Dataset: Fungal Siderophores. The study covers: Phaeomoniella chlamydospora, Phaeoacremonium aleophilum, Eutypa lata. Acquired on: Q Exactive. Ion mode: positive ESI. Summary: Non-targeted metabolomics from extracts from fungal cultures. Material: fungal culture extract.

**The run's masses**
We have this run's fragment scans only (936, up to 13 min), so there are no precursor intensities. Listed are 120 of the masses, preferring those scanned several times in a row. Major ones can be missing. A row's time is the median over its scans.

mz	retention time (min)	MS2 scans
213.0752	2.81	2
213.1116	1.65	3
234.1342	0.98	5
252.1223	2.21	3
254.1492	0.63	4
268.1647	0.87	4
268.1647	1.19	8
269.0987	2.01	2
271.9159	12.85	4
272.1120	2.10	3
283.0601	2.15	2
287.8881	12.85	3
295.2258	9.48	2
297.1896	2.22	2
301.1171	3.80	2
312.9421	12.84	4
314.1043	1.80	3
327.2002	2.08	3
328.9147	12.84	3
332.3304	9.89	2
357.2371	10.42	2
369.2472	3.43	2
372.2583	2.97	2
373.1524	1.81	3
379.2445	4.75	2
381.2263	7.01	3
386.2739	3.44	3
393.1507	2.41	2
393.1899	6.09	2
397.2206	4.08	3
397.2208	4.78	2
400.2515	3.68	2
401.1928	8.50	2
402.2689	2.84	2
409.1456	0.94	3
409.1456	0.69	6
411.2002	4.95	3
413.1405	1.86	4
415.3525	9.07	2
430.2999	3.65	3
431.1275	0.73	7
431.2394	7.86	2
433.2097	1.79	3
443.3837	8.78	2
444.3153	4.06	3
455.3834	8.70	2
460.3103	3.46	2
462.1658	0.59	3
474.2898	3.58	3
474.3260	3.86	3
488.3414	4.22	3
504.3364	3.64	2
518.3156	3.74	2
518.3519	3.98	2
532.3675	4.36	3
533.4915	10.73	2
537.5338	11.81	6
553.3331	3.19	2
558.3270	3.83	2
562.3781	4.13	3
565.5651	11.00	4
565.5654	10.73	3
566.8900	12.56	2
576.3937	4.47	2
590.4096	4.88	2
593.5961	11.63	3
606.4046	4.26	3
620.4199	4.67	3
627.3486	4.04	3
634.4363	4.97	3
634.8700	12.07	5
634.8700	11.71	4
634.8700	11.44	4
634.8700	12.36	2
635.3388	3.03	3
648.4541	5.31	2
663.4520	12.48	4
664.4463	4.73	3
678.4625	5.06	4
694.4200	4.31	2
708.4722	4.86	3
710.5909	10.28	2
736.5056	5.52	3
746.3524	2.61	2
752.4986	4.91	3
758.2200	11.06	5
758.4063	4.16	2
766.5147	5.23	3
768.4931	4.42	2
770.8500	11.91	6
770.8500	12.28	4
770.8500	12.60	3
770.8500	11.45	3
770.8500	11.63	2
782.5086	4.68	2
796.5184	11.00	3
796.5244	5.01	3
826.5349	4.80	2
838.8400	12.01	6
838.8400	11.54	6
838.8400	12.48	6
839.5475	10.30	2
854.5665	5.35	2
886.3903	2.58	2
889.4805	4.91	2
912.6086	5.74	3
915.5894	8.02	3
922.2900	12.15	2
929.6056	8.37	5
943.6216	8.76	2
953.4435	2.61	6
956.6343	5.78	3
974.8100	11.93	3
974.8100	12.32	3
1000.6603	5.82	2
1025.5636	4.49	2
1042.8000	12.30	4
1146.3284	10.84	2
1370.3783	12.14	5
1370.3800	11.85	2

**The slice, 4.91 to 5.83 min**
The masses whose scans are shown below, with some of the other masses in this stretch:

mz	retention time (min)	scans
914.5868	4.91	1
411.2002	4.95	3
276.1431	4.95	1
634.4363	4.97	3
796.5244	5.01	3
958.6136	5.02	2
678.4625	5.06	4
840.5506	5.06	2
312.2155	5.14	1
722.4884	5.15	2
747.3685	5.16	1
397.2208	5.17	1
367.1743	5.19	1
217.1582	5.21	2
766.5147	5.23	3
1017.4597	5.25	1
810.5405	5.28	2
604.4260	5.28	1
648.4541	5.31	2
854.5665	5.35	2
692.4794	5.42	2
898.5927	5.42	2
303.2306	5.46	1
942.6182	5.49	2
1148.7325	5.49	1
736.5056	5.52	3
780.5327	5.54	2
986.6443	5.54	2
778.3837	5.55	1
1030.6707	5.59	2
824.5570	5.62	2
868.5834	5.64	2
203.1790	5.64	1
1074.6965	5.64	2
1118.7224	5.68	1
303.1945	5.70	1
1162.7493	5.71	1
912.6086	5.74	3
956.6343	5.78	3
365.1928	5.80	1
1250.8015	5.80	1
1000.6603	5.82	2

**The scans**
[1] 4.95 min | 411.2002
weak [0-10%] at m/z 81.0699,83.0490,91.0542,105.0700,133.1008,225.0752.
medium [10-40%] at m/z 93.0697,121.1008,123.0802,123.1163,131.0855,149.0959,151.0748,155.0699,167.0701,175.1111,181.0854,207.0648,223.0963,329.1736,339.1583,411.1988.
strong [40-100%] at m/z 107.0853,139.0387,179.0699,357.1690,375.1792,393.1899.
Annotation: Ion C21H31O8+, likely [M+H]+ of C21H30O8; structure open. Confidence 0.83.

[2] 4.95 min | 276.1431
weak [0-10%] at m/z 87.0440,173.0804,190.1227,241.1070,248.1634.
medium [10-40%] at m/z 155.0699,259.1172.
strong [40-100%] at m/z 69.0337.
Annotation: Ion formula C12H22NO6+; adduct and structure open. Confidence 1.00.

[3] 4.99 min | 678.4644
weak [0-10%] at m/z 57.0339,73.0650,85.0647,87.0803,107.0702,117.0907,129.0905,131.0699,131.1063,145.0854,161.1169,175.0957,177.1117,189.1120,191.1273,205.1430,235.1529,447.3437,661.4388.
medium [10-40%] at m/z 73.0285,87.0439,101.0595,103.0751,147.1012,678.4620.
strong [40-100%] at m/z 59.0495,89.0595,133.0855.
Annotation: Ion C31H68NO14+, likely [M+NH4]+ of C31H64O14; structure open. Confidence 0.95.

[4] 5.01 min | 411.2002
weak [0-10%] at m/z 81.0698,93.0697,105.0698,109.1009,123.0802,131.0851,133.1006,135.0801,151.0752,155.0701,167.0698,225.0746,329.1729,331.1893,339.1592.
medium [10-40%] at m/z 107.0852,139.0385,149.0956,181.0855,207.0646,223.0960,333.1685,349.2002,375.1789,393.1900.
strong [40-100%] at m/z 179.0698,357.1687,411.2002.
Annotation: Ion C21H31O8+, likely [M+H]+ of C21H30O8; structure open. Confidence 0.83.

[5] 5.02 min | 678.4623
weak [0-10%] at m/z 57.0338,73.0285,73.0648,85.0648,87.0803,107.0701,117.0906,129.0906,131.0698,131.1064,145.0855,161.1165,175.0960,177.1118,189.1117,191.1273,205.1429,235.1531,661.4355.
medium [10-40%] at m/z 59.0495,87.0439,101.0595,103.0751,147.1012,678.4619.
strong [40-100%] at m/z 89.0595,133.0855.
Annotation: Ion C31H68NO14+, likely [M+NH4]+ of C31H64O14; structure open. Confidence 0.95. Class: Organooxygen compounds.

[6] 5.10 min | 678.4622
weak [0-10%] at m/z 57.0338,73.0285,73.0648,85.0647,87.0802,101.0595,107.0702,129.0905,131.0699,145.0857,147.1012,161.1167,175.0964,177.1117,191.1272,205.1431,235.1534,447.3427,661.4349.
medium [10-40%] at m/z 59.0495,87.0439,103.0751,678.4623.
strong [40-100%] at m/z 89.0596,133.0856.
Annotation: Ion C31H68NO14+, likely [M+NH4]+ of C31H64O14; structure open. Confidence 0.95.

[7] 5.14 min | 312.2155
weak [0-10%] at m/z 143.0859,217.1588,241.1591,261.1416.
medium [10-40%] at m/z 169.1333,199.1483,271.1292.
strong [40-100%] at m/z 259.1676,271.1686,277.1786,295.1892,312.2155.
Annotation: Neutral losses: NH3 to 295.1892, H2O + NH3 to 277.1786.

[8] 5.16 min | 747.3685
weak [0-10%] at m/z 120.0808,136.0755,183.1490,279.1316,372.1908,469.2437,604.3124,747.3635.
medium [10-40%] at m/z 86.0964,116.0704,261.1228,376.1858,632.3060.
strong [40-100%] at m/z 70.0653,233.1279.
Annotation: Ion C39H51N6O9+, likely [M+H]+ of C39H50N6O9; structure open. Confidence 0.98.
Ranked candidates for C39H50N6O9 [M+H]+:
CC(C)CC(NC(=O)C(Cc1ccccc1)NC(=O)C1CCC(=O)N1)C(=O)N1CCCC1C(=O)NC(Cc1ccc(O)cc1)C(=O)N1CCCC1C(=O)O (in silico): 0.10
none of these: 0.90

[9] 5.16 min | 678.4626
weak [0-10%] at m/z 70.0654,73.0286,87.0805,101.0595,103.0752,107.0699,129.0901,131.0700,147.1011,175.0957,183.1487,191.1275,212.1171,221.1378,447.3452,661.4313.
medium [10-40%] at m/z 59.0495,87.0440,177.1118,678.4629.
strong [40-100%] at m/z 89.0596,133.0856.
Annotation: Ion C31H68NO14+, likely [M+NH4]+ of C31H64O14; structure open. Confidence 0.94. Class: Organooxygen compounds.

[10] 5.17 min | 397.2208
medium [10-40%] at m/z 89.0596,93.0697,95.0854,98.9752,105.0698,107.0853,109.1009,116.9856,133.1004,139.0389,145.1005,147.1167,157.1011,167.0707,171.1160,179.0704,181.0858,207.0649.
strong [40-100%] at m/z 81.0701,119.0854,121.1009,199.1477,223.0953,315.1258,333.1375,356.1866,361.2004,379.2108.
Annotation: Fragment formulas: 379.2108 C21H31O6+, 361.2004 C21H29O5+, 223.0953 C12H15O4+, 199.1477 C15H19+, 121.1009 C9H13+, 81.0701 C6H9+. Ion C21H33O7+, likely [M+H]+ of C21H32O7; structure open. Confidence 0.77.

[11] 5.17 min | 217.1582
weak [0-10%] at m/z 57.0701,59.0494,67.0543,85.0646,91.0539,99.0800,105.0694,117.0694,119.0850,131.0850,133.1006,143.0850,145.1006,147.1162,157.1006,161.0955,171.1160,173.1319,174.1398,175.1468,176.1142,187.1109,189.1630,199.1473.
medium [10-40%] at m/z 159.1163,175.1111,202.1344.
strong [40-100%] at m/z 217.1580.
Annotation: Ion formula C15H21O+; adduct and structure open. Confidence 1.00.

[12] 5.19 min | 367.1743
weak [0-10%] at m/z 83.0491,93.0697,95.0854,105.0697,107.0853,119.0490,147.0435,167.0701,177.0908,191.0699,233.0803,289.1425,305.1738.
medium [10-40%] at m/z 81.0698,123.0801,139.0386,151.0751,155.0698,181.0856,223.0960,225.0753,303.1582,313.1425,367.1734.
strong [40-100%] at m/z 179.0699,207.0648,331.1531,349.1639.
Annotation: Ion C19H27O7+, likely [M+H]+ of C19H26O7; structure open. Confidence 0.82.

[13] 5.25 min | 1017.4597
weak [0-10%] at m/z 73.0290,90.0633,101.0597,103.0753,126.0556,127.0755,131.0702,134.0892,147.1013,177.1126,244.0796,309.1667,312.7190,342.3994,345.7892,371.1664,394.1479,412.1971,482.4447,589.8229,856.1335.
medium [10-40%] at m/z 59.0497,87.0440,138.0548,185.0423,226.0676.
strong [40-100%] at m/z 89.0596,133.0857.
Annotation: By mass alone: 138.0548 C7H8NO2+, 133.0857 C6H13O3+, 89.0596 C4H9O2+, 87.0440 C4H7O2+.

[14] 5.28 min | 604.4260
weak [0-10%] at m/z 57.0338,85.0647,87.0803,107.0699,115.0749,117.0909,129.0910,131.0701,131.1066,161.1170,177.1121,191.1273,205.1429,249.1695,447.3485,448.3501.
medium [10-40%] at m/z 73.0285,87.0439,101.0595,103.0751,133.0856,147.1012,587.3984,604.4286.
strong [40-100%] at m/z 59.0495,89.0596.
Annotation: Ion C28H62NO12+, likely [M+NH4]+ of C28H58O12; structure open. Confidence 0.94.

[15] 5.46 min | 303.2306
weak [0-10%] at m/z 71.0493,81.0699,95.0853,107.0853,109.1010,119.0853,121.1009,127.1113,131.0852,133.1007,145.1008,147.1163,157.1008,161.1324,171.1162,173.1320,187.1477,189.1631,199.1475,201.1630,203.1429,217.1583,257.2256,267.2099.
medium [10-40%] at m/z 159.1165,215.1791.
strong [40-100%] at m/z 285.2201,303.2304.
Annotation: Fragments: 285.2201 C20H29O+, 215.1791 C16H23+. Ion formula C20H31O2+; adduct and structure open. Confidence 0.99.

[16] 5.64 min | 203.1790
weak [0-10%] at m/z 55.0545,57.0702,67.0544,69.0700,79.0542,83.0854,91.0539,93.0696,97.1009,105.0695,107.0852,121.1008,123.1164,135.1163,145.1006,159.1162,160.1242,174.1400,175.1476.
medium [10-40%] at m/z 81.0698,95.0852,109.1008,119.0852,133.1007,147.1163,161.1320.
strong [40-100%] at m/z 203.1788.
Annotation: Ion formula C15H23+; adduct and structure open. Confidence 1.00.

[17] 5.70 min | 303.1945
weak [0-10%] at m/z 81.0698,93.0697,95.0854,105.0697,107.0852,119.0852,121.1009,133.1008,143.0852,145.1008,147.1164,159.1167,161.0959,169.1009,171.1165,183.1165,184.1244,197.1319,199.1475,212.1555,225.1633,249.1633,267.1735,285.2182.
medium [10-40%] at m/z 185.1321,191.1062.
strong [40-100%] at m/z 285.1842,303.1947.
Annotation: Ion formula C19H27O3+; adduct and structure open. Confidence 1.00.
Ranked candidates for C19H26O3 [M+H]+:
formestane, CC12CCC3C(CCC4=C(O)C(=O)CCC43C)C1CCC2=O: 0.20
none of these: 0.80

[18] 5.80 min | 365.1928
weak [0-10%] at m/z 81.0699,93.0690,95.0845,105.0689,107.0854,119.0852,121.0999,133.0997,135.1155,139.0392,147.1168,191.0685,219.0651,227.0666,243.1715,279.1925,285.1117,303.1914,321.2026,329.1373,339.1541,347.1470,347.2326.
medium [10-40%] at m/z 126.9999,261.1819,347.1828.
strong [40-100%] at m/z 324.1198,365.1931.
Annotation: Ion C18H30NaO6+, likely [M+Na]+ of C18H30O6; structure open. Confidence 0.98.

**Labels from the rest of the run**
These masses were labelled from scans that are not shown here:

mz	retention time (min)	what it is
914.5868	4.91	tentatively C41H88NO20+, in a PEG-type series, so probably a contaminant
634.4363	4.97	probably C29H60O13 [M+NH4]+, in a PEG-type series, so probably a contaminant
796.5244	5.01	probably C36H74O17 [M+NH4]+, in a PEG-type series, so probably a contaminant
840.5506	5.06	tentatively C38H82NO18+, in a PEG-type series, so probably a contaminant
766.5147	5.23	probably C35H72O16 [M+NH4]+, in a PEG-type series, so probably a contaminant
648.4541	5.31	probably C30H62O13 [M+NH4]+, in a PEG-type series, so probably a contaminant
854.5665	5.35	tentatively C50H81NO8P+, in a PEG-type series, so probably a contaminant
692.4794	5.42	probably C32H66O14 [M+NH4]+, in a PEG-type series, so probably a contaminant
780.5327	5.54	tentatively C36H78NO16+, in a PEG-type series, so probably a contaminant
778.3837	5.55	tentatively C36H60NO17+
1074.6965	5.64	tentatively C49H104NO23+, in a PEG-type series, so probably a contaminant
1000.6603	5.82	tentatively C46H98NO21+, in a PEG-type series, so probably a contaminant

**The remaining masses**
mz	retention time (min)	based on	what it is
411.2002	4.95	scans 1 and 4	probably C21H30O8 [M+H]+
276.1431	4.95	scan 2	C12H22NO6+
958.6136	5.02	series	probably an ethoxylated polymer, one of a series with steps of C2H4O
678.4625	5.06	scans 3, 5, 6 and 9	probably C31H64O14 [M+NH4]+, in a PEG-type series, so probably a contaminant
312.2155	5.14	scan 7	not assigned
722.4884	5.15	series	probably an ethoxylated polymer, one of a series with steps of C2H4O
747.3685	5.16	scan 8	probably C39H50N6O9 [M+H]+
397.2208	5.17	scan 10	probably C21H32O7 [M+H]+
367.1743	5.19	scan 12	probably C19H26O7 [M+H]+
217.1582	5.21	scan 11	C15H21O+
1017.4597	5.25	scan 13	not assigned
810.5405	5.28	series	probably an ethoxylated polymer, one of a series with steps of C2H4O
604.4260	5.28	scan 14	probably C28H58O12 [M+NH4]+, in a PEG-type series, so probably a contaminant
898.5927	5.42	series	probably an ethoxylated polymer, one of a series with steps of C2H4O
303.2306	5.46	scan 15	C20H31O2+
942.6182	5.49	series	probably an ethoxylated polymer, one of a series with steps of C2H4O
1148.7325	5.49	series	probably an ethoxylated polymer, one of a series with steps of C2H4O
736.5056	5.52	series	probably an ethoxylated polymer, one of a series with steps of C2H4O
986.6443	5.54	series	probably an ethoxylated polymer, one of a series with steps of C2H4O
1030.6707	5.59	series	probably an ethoxylated polymer, one of a series with steps of C2H4O
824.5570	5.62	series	probably an ethoxylated polymer, one of a series with steps of C2H4O
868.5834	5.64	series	probably an ethoxylated polymer, one of a series with steps of C2H4O
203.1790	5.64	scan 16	C15H23+
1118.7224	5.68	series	probably an ethoxylated polymer, one of a series with steps of C2H4O
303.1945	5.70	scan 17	C19H27O3+
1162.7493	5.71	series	probably an ethoxylated polymer, one of a series with steps of C2H4O
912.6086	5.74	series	probably an ethoxylated polymer, one of a series with steps of C2H4O
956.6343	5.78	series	probably an ethoxylated polymer, one of a series with steps of C2H4O
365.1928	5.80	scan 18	probably C18H30O6 [M+Na]+
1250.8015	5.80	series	probably an ethoxylated polymer, one of a series with steps of C2H4O